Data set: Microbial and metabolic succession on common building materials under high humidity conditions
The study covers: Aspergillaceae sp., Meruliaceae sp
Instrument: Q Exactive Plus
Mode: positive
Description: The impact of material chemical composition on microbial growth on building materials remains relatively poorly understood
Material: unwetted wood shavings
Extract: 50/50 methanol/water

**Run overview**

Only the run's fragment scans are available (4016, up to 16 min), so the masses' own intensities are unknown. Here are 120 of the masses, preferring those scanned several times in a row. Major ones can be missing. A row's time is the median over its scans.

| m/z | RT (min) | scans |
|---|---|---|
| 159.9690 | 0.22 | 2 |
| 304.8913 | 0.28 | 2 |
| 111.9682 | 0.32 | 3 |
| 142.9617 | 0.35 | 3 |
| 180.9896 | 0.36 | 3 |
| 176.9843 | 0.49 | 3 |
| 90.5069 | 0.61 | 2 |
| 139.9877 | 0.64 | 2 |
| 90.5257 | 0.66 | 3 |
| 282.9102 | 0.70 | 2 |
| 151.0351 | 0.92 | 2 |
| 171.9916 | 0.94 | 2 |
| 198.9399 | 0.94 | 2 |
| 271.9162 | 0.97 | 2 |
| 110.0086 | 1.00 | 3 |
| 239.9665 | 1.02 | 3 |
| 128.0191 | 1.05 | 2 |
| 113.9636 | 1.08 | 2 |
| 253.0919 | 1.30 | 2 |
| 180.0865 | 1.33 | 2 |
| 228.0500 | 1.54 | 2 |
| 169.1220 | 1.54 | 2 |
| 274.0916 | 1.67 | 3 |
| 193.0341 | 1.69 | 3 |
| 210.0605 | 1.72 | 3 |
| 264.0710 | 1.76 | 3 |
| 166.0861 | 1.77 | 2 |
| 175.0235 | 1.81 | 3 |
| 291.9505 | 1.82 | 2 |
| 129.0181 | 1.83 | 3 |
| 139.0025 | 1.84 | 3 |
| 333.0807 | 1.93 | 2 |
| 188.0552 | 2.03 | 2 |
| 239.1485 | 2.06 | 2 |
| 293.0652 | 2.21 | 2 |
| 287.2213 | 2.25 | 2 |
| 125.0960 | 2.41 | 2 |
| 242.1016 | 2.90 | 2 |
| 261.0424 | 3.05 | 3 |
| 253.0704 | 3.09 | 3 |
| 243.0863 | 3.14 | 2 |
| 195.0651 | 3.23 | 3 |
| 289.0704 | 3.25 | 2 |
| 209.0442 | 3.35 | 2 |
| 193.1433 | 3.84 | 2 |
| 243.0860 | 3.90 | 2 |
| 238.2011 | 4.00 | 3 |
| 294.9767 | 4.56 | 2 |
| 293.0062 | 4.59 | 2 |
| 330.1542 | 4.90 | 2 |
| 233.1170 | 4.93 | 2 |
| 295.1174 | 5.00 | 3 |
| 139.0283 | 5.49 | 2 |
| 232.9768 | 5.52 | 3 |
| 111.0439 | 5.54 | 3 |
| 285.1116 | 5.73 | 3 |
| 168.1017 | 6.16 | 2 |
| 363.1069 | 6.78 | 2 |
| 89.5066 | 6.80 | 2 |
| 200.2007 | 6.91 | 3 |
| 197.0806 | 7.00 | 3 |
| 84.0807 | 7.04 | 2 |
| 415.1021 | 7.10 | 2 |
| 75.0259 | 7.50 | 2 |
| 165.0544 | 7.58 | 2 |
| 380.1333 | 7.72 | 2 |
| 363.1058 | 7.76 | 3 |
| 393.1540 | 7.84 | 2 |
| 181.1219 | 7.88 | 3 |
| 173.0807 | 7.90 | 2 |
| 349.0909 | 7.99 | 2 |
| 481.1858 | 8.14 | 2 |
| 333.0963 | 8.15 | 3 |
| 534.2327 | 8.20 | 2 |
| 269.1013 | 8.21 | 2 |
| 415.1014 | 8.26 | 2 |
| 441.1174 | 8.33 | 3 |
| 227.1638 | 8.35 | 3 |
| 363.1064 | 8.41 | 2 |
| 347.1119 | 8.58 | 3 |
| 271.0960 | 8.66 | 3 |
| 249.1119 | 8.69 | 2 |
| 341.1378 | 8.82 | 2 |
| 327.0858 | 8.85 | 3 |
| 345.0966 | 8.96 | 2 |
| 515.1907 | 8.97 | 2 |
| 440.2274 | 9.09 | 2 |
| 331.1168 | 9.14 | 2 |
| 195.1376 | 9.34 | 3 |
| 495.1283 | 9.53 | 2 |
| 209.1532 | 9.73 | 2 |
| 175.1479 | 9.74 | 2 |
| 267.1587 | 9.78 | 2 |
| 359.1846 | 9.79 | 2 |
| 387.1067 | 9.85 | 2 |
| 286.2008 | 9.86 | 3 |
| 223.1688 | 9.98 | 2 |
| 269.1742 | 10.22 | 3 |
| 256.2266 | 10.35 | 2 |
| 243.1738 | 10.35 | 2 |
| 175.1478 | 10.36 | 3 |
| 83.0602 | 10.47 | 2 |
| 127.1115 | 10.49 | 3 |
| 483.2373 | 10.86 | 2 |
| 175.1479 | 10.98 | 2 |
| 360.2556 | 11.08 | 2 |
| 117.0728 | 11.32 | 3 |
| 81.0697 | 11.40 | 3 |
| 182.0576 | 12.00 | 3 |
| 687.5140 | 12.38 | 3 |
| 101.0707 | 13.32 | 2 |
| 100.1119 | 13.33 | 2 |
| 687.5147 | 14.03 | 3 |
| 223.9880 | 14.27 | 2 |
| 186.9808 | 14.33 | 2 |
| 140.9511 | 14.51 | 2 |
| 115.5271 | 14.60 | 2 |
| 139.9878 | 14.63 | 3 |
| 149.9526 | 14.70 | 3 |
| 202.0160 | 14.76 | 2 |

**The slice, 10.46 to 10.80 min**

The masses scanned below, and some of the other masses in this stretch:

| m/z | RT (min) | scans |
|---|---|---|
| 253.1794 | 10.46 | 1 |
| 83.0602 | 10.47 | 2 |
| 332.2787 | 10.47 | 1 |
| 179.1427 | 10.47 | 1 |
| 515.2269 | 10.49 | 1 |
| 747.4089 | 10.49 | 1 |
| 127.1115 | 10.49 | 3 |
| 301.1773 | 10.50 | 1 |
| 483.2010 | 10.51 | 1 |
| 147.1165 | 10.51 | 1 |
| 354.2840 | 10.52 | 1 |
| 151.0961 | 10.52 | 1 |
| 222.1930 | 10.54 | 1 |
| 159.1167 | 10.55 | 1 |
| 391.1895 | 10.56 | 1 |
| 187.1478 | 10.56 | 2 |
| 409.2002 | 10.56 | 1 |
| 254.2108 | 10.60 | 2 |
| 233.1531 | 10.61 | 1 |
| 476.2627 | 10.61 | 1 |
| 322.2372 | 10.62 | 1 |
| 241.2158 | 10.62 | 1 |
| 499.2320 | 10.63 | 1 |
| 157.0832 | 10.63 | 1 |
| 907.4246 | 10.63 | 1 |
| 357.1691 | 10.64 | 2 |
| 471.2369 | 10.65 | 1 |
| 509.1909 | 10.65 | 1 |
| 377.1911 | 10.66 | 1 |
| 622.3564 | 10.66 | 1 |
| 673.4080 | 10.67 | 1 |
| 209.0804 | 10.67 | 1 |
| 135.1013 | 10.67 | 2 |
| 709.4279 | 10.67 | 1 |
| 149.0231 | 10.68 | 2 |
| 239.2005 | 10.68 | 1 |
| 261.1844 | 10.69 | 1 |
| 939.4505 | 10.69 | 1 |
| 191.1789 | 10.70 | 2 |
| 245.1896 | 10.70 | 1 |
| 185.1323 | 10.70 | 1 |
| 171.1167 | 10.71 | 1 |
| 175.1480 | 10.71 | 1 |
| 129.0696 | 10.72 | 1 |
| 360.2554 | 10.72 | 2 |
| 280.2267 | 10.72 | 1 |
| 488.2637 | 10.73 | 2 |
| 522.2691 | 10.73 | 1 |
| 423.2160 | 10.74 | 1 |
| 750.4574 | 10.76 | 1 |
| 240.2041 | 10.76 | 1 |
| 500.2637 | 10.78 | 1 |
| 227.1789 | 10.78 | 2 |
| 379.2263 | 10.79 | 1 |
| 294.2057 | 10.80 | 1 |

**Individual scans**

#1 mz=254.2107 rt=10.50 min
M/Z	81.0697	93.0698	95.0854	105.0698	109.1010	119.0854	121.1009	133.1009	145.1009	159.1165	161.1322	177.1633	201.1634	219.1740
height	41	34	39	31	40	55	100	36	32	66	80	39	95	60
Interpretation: Ion C15H28NO2+, likely [M+NH4]+ of C15H24O2; structure open. Confidence 0.96.
Peak assignments: 219.1740 C15H23O+ (loss of H2O + NH3) | 201.1634 C15H21+ (loss of 2 H2O + NH3) | 177.1633 C13H21+ (loss of C2H7NO2) | 161.1322 C12H17+ | 159.1165 C12H15+ | 133.1009 C10H13+ | 121.1009 C9H13+ | 119.0854 C9H11+ | 109.1010 C8H13+ | 105.0698 C8H9+ | 95.0854 C7H11+ | 93.0698 C7H9+ | 81.0697 C6H9+

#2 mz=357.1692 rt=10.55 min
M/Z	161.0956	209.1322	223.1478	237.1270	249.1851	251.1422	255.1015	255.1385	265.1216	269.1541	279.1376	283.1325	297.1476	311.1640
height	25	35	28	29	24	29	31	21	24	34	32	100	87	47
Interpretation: Composition C21H25O5+; not identified further. May be an in-source fragment. Confidence 1.00.
Peak assignments: 311.1640 C20H23O3+ (loss of CH2O2) | 297.1476 C19H21O3+ (loss of C2H4O2) | 283.1325 C18H19O3+ (loss of C3H6O2) | 279.1376 C19H19O2+ (loss of C2H6O3) | 269.1541 C18H21O2+ (loss of C3H4O3) | 265.1216 C18H17O2+ (loss of C3H8O3) | 255.1385 C17H19O2+ | 255.1015 C16H15O3+ | 251.1422 C18H19O+ | 237.1270 C17H17O+ | 223.1478 C17H19+ | 209.1322 C16H17+ | 161.0956 C11H13O+

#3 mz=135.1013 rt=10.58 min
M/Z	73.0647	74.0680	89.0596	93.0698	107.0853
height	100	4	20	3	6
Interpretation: Composition C6H15O3+; not identified further. Confidence 1.00. Likely class: Organooxygen compounds.
Peak assignments: 89.0596 C4H9O2+ (loss of C2H6O) | 73.0647 C4H9O+ (loss of C2H6O2)

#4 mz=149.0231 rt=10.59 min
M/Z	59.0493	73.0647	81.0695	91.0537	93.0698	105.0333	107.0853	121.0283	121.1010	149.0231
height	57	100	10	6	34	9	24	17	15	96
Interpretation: Ion formula probably C8H5O3+. May be an in-source fragment. Much of the strong signal is not assigned to this ion.

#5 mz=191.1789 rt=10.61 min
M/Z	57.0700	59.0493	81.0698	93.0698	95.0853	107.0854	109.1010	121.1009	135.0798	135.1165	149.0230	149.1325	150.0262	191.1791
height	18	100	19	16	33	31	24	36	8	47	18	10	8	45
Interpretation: Ion formula probably C14H23+. This scan alone may not settle the call. Confidence 0.76.
Peak assignments: 191.1791 C14H23+ (precursor) | 149.1325 C11H17+ (loss of C3H6) | 135.1165 C10H15+ (loss of C4H8) | 121.1009 C9H13+ (loss of C5H10) | 109.1010 C8H13+ (loss of C6H10) | 107.0854 C8H11+ (loss of C6H12) | 95.0853 C7H11+ (loss of C7H12) | 93.0698 C7H9+ (loss of C7H14) | 81.0698 C6H9+ | 57.0700 C4H9+

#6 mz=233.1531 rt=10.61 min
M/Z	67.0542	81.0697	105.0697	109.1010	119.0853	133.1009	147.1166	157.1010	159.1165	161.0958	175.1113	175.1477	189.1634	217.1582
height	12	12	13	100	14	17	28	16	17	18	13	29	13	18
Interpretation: Composition C15H21O2+; not identified further. Confidence 1.00.
Peak assignments: 189.1634 C14H21+ (loss of CO2) | 175.1477 C13H19+ (loss of C2H2O2) | 175.1113 C12H15O+ (loss of C3H6O) | 161.0958 C11H13O+ (loss of C4H8O) | 159.1165 C12H15+ (loss of C3H6O2) | 157.1010 C12H13+ (loss of C3H8O2) | 147.1166 C11H15+ (loss of C4H6O2) | 133.1009 C10H13+ | 119.0853 C9H11+ | 109.1010 C8H13+ | 105.0697 C8H9+ | 81.0697 C6H9+ | 67.0542 C5H7+

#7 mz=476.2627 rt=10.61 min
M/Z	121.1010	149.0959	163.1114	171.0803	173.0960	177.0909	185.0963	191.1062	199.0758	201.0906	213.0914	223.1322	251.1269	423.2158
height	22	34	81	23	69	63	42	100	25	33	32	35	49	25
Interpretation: Ion formula probably C26H38NO7+. Confidence 0.58.
Peak assignments: 423.2158 C26H31O5+ (loss of 2 H2O + NH3) | 251.1269 C14H19O4+ | 223.1322 C13H19O3+ | 213.0914 C14H13O2+ | 201.0906 C13H13O2+ | 199.0758 C13H11O2+ | 191.1062 C12H15O2+ | 185.0963 C13H13O+ | 177.0909 C11H13O2+ | 173.0960 C12H13O+ | 171.0803 C12H11O+ | 163.1114 C11H15O+ | 149.0959 C10H13O+ | 121.1010 C9H13+

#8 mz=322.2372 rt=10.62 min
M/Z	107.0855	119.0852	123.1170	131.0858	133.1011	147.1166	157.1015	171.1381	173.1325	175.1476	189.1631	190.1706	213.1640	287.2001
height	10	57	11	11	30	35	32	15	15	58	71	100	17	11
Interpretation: Composition C19H32NO3+; not identified further. Confidence 0.99.
Peak assignments: 287.2001 C19H27O2+ (loss of H2O + NH3) | 213.1640 C16H21+ | 190.1706 C14H22+• | 189.1631 C14H21+ | 175.1476 C13H19+ | 173.1325 C13H17+ | 171.1381 C10H19O2+ | 157.1015 C12H13+ | 147.1166 C11H15+ | 133.1011 C10H13+ | 131.0858 C10H11+ | 123.1170 C9H15+ | 119.0852 C9H11+ | 107.0855 C8H11+

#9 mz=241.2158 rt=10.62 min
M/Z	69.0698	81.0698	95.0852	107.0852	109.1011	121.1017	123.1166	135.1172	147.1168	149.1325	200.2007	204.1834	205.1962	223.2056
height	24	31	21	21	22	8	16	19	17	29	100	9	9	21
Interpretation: Composition C15H29O2+; not identified further. Much of the strong signal is not assigned to this ion.

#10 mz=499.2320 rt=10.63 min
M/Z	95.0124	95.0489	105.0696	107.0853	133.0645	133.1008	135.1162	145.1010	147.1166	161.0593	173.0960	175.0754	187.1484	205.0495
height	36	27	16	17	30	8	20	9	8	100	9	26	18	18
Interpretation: Ion C28H35O8+, likely [M+H]+ of C28H34O8; structure open. Confidence 0.91.
Chance of each structure for C28H34O8 [M+H]+: Epoxygedunin, CC(=O)OC1CC2C(C)(C)C(=O)C3OC3C2(C)C2CCC3(C)C(c4ccoc4)OC(=O)C4OC43C12C: 0.20 | 7Alpha-Obacunyl Acetate, CC(=O)OC1CC2C(C)(C)OC(=O)C=CC2(C)C2CCC3(C)C(c4ccoc4)OC(=O)C4OC43C12C: 0.12 | CC(=O)OC1CC(=O)C2(C)C(CC(=O)C3(C)C2CCC2(C)C(c4ccoc4)OC(=O)C4OC423)C1(C)C: 0.08 | other: 0.60
Peak assignments: 205.0495 C11H9O4+ | 187.1484 C14H19+ | 175.0754 C11H11O2+ | 173.0960 C12H13O+ | 161.0593 C10H9O2+ | 147.1166 C11H15+ | 145.1010 C11H13+ | 135.1162 C10H15+ | 133.1008 C10H13+ | 133.0645 C9H9O+ | 107.0853 C8H11+ | 105.0696 C8H9+ | 95.0489 C6H7O+ | 95.0124 C5H3O2+

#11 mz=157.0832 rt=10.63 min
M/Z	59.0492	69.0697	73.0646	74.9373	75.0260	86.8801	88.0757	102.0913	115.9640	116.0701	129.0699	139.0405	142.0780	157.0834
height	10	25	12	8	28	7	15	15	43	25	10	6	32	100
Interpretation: By mass alone: 116.0701 C5H10NO2+, 88.0757 C4H10NO+, 73.0646 C4H9O+, 59.0492 C3H7O+. Formula: undetermined. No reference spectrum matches.

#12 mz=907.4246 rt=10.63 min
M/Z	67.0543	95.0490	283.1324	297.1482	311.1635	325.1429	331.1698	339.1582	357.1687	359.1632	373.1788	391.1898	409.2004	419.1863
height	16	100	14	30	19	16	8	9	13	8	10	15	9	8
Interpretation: By mass alone: 95.0490 C6H7O+, 67.0543 C5H7+. Formula: undetermined. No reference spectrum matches.

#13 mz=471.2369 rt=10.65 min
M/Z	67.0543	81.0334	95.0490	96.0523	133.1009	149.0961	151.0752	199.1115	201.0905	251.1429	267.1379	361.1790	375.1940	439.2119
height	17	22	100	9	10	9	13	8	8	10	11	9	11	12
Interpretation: Likely Methyl angolensate, C=C1C2CCC3(C)C(c4ccoc4)OC(=O)CC13OC1CC(=O)C(C)(C)C(CC(=O)OC)C12C or a close isomer (C27H34O7, [M+H]+). Confidence 0.73.
Chance of each structure for C27H34O7 [M+H]+: Methyl angolensate, C=C1C2CCC3(C)C(c4ccoc4)OC(=O)CC13OC1CC(=O)C(C)(C)C(CC(=O)OC)C12C: 0.11 | other: 0.89
Peak assignments: 439.2119 C26H31O6+ (loss of CH4O) | 375.1940 C25H27O3+ | 361.1790 C24H25O3+ | 267.1379 C18H19O2+ | 251.1429 C18H19O+ | 201.0905 C13H13O2+ | 199.1115 C14H15O+ | 151.0752 C9H11O2+ | 149.0961 C10H13O+ | 133.1009 C10H13+ | 95.0490 C6H7O+ | 81.0334 C5H5O+ | 67.0543 C5H7+

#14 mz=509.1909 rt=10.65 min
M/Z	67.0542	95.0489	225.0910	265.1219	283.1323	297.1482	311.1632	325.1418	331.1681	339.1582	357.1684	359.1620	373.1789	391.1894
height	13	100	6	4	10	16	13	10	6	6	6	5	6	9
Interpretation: Elutes with scan 13, and the two masses fit one molecule, C27H34O7, as [M+H]+ there and [M+K]+ here. So this ion is probably C27H34KO7+.
Peak assignments: 391.1894 C25H27O4+ | 373.1789 C25H25O3+ | 359.1620 C19H28KO4+ | 357.1684 C21H25O5+ | 339.1582 C21H23O4+ | 331.1681 C23H23O2+ | 311.1632 C20H23O3+ | 297.1482 C19H21O3+ | 283.1323 C18H19O3+ | 265.1219 C18H17O2+ | 225.0910 C15H13O2+ | 95.0489 C6H7O+ | 67.0542 C5H7+

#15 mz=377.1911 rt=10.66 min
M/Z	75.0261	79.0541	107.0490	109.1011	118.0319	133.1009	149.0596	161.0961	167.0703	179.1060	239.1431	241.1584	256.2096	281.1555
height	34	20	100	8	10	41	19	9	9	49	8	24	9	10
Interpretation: Ion formula probably C16H29N2O8+. The call may need more than this one scan. Confidence 0.56.
Peak assignments: 179.1060 C11H15O2+ | 167.0703 C9H11O3+ | 161.0961 C11H13O+ | 149.0596 C9H9O2+ | 133.1009 C10H13+ | 109.1011 C8H13+ | 107.0490 C7H7O+ | 79.0541 C6H7+

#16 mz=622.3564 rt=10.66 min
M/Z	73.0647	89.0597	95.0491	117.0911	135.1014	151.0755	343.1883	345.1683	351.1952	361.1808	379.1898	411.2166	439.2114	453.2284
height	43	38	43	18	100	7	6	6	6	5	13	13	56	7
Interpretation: By mass alone: 151.0755 C9H11O2+, 135.1014 C6H15O3+, 117.0911 C6H13O2+, 95.0491 C6H7O+, 89.0597 C4H9O2+, 73.0647 C4H9O+. Commonly read as 89.0597 (polyethylene glycol unit), though other structures fit. Formula: undetermined. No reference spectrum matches.

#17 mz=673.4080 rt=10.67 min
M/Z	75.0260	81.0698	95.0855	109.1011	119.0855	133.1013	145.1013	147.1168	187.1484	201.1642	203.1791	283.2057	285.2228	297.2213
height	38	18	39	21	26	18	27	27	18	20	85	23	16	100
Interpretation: By mass alone: 147.1168 C11H15+, 145.1013 C11H13+, 133.1013 C10H13+, 119.0855 C9H11+, 109.1011 C8H13+, 95.0855 C7H11+, 81.0698 C6H9+. Ranked ion formulas (unconfirmed): C34H61N2O9S+ 0.18. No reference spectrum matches.

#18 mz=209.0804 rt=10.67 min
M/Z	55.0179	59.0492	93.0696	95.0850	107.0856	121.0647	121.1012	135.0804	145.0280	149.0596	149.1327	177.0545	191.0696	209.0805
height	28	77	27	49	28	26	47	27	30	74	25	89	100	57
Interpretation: Composition C11H13O4+; not identified further. Confidence 1.00.
Peak assignments: 209.0805 C11H13O4+ (precursor) | 191.0696 C11H11O3+ (loss of H2O) | 177.0545 C10H9O3+ (loss of CH4O) | 149.0596 C9H9O2+ (loss of C2H4O2) | 145.0280 C9H5O2+ | 135.0804 C9H11O+ (loss of C2H2O3) | 121.1012 C9H13+ (loss of C2O4) | 121.0647 C8H9O+ (loss of C3H4O3) | 107.0856 C8H11+ | 95.0850 C7H11+ | 93.0696 C7H9+ | 59.0492 C3H7O+ | 55.0179 C3H3O+

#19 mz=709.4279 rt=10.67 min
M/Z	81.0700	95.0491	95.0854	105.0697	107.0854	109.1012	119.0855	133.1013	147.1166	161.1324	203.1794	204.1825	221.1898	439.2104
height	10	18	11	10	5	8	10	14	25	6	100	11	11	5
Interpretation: By mass alone: 161.1324 C12H17+, 147.1166 C11H15+, 133.1013 C10H13+, 119.0855 C9H11+, 109.1012 C8H13+, 105.0697 C8H9+, 95.0854 C7H11+, 95.0491 C6H7O+, 81.0700 C6H9+. Ranked ion formulas (unconfirmed): C42H61O9+ 0.24; C40H62NaO9+ 0.23. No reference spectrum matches.

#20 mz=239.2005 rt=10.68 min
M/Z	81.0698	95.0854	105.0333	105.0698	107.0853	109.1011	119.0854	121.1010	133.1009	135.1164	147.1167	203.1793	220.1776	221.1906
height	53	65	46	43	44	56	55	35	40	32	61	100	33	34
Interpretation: Ion C15H27O2+, likely [M+H]+ of C15H26O2; structure open. Confidence 0.91. Likely class: Prenol lipids.
Peak assignments: 221.1906 C15H25O+ (loss of H2O) | 203.1793 C15H23+ (loss of 2 H2O) | 135.1164 C10H15+ | 121.1010 C9H13+ | 119.0854 C9H11+ | 109.1011 C8H13+ | 107.0853 C8H11+ | 105.0698 C8H9+ | 95.0854 C7H11+ | 81.0698 C6H9+

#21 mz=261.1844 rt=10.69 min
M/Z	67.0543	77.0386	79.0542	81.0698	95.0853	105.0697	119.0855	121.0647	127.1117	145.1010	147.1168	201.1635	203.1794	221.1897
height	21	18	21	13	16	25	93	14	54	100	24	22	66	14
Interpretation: Composition C17H25O2+; not identified further. Confidence 1.00.
Peak assignments: 203.1794 C15H23+ (loss of C2H2O2) | 201.1635 C15H21+ (loss of C2H4O2) | 147.1168 C11H15+ | 145.1010 C11H13+ | 127.1117 C8H15O+ | 121.0647 C8H9O+ | 119.0855 C9H11+ | 105.0697 C8H9+ | 95.0853 C7H11+ | 81.0698 C6H9+ | 79.0542 C6H7+ | 77.0386 C6H5+ | 67.0543 C5H7+

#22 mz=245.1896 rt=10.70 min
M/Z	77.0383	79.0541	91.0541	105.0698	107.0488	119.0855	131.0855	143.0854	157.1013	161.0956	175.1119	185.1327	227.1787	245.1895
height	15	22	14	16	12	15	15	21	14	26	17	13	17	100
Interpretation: Composition C17H25O+; not identified further. Confidence 1.00.
Peak assignments: 245.1895 C17H25O+ (precursor) | 227.1787 C17H23+ (loss of H2O) | 185.1327 C14H17+ (loss of C3H8O) | 175.1119 C12H15O+ (loss of C5H10) | 161.0956 C11H13O+ (loss of C6H12) | 157.1013 C12H13+ (loss of C5H12O) | 143.0854 C11H11+ | 131.0855 C10H11+ | 119.0855 C9H11+ | 107.0488 C7H7O+ | 105.0698 C8H9+ | 91.0541 C7H7+ | 79.0541 C6H7+ | 77.0383 C6H5+

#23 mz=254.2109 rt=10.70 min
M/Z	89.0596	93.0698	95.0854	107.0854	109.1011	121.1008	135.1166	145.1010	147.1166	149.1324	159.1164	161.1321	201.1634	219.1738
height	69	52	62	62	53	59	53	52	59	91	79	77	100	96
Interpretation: Ion C15H28NO2+, likely [M+NH4]+ of C15H24O2; structure open. Confidence 0.99.
Peak assignments: 219.1738 C15H23O+ (loss of H2O + NH3) | 201.1634 C15H21+ (loss of 2 H2O + NH3) | 161.1321 C12H17+ | 159.1164 C12H15+ | 149.1324 C11H17+ | 135.1166 C10H15+ | 121.1008 C9H13+ | 109.1011 C8H13+ | 107.0854 C8H11+ | 95.0854 C7H11+ | 93.0698 C7H9+

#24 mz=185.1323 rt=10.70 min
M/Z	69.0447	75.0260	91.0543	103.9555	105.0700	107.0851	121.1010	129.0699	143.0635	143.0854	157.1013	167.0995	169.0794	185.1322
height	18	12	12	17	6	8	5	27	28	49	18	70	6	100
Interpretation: Composition C14H17+; not identified further. May be an in-source fragment.

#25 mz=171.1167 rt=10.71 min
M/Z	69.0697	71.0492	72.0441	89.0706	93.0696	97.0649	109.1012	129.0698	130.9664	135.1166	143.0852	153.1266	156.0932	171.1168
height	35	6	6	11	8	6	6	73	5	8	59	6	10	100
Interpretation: Ion formula probably C13H15+. Confidence 0.84.
Peak assignments: 171.1168 C13H15+ (precursor) | 156.0932 C12H12+• | 143.0852 C11H11+ (loss of C2H4) | 129.0698 C10H9+ (loss of C3H6) | 93.0696 C7H9+ (loss of C6H6) | 69.0697 C5H9+

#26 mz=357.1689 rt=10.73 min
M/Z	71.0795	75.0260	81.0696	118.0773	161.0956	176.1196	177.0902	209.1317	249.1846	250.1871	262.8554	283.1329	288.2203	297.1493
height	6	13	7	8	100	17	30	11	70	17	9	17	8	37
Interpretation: Ion C21H25O5+, likely [M+H]+ of C21H24O5; structure open. Confidence 0.71.
Peak assignments: 283.1329 C18H19O3+ (loss of C3H6O2) | 209.1317 C16H17+ | 177.0902 C11H13O2+ | 176.1196 C12H16O+• | 161.0956 C11H13O+ | 81.0696 C6H9+

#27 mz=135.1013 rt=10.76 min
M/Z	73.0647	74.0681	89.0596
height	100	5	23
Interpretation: Composition C6H15O3+; not identified further. Confidence 1.00. Likely class: Organooxygen compounds.
Peak assignments: 89.0596 C4H9O2+ (loss of C2H6O) | 73.0647 C4H9O+ (loss of C2H6O2)

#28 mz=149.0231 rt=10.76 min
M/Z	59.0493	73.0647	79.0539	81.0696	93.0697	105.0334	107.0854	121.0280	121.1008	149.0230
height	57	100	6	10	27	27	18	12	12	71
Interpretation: Ion formula probably C8H5O3+. May be an in-source fragment. Much of the strong signal is not assigned to this ion.

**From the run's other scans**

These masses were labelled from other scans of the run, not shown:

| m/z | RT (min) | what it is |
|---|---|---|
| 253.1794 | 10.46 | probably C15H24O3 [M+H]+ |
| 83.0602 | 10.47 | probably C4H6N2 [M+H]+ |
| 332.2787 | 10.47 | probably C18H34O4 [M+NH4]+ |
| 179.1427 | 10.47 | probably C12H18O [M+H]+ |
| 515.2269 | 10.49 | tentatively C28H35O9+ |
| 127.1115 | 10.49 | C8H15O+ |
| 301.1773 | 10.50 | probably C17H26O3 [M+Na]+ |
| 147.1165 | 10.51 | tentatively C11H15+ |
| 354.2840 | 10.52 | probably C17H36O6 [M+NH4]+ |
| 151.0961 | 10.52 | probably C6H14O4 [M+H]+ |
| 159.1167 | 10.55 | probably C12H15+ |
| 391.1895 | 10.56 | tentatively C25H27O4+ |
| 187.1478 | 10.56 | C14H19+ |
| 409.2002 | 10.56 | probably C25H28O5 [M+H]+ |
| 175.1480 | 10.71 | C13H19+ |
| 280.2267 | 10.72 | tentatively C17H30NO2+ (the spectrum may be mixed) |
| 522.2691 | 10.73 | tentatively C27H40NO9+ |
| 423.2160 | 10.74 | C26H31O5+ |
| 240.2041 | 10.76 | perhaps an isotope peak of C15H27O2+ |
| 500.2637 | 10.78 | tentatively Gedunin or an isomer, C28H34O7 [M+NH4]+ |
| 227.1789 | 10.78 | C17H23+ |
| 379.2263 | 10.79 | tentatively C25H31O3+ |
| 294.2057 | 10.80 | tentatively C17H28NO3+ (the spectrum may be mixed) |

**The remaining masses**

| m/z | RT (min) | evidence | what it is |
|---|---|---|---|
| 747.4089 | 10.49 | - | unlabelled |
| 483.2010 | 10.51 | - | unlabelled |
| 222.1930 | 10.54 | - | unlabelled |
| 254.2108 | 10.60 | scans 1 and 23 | probably C15H24O2 [M+NH4]+ |
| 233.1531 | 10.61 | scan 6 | C15H21O2+ |
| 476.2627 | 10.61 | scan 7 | tentatively C26H38NO7+ |
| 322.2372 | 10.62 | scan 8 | C19H32NO3+ |
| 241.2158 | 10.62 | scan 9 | probably C15H29O2+ (the spectrum may be mixed) |
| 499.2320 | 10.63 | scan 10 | probably C28H34O8 [M+H]+ |
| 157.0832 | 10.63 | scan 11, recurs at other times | unlabelled (perhaps background, or a peak's tail) |
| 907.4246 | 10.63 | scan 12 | unlabelled |
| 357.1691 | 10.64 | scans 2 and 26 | probably C21H24O5 [M+H]+ |
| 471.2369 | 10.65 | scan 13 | likely Methyl angolensate or an isomer, C27H34O7 [M+H]+ |
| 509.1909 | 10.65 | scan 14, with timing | probably [M+K]+ of the molecule that gives 471.2369 (likely Methyl angolensate or an isomer) |
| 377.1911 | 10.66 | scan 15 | tentatively C16H29N2O8+ |
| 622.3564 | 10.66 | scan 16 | unlabelled |
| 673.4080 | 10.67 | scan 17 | unlabelled |
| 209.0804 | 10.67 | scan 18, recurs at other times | C11H13O4+ (perhaps background, or a peak's tail) |
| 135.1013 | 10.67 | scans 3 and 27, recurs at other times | C6H15O3+ (perhaps background, or a peak's tail) |
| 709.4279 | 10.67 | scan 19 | unlabelled |
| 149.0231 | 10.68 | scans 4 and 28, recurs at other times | tentatively C8H5O3+ (the spectrum may be mixed) (perhaps background, or a peak's tail) |
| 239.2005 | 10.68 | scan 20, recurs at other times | probably C15H26O2 [M+H]+ (perhaps background, or a peak's tail) |
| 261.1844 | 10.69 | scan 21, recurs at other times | C17H25O2+ (perhaps background, or a peak's tail) |
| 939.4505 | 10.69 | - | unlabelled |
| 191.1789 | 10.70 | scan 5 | tentatively C14H23+ |
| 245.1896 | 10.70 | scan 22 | C17H25O+ |
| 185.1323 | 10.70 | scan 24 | probably C14H17+ |
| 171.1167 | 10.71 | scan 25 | tentatively C13H15+ |
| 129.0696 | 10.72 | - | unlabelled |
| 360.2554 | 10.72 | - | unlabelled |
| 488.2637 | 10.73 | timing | probably [M+NH4]+ of the molecule that gives 471.2369 (likely Methyl angolensate or an isomer) |
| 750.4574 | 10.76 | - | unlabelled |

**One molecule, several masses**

- At 10.65 min, 3 masses probably come from one molecule, likely Methyl angolensate or an isomer (C27H34O7): 471.2369 [M+H]+, 488.2637 [M+NH4]+ and 509.1909 [M+K]+.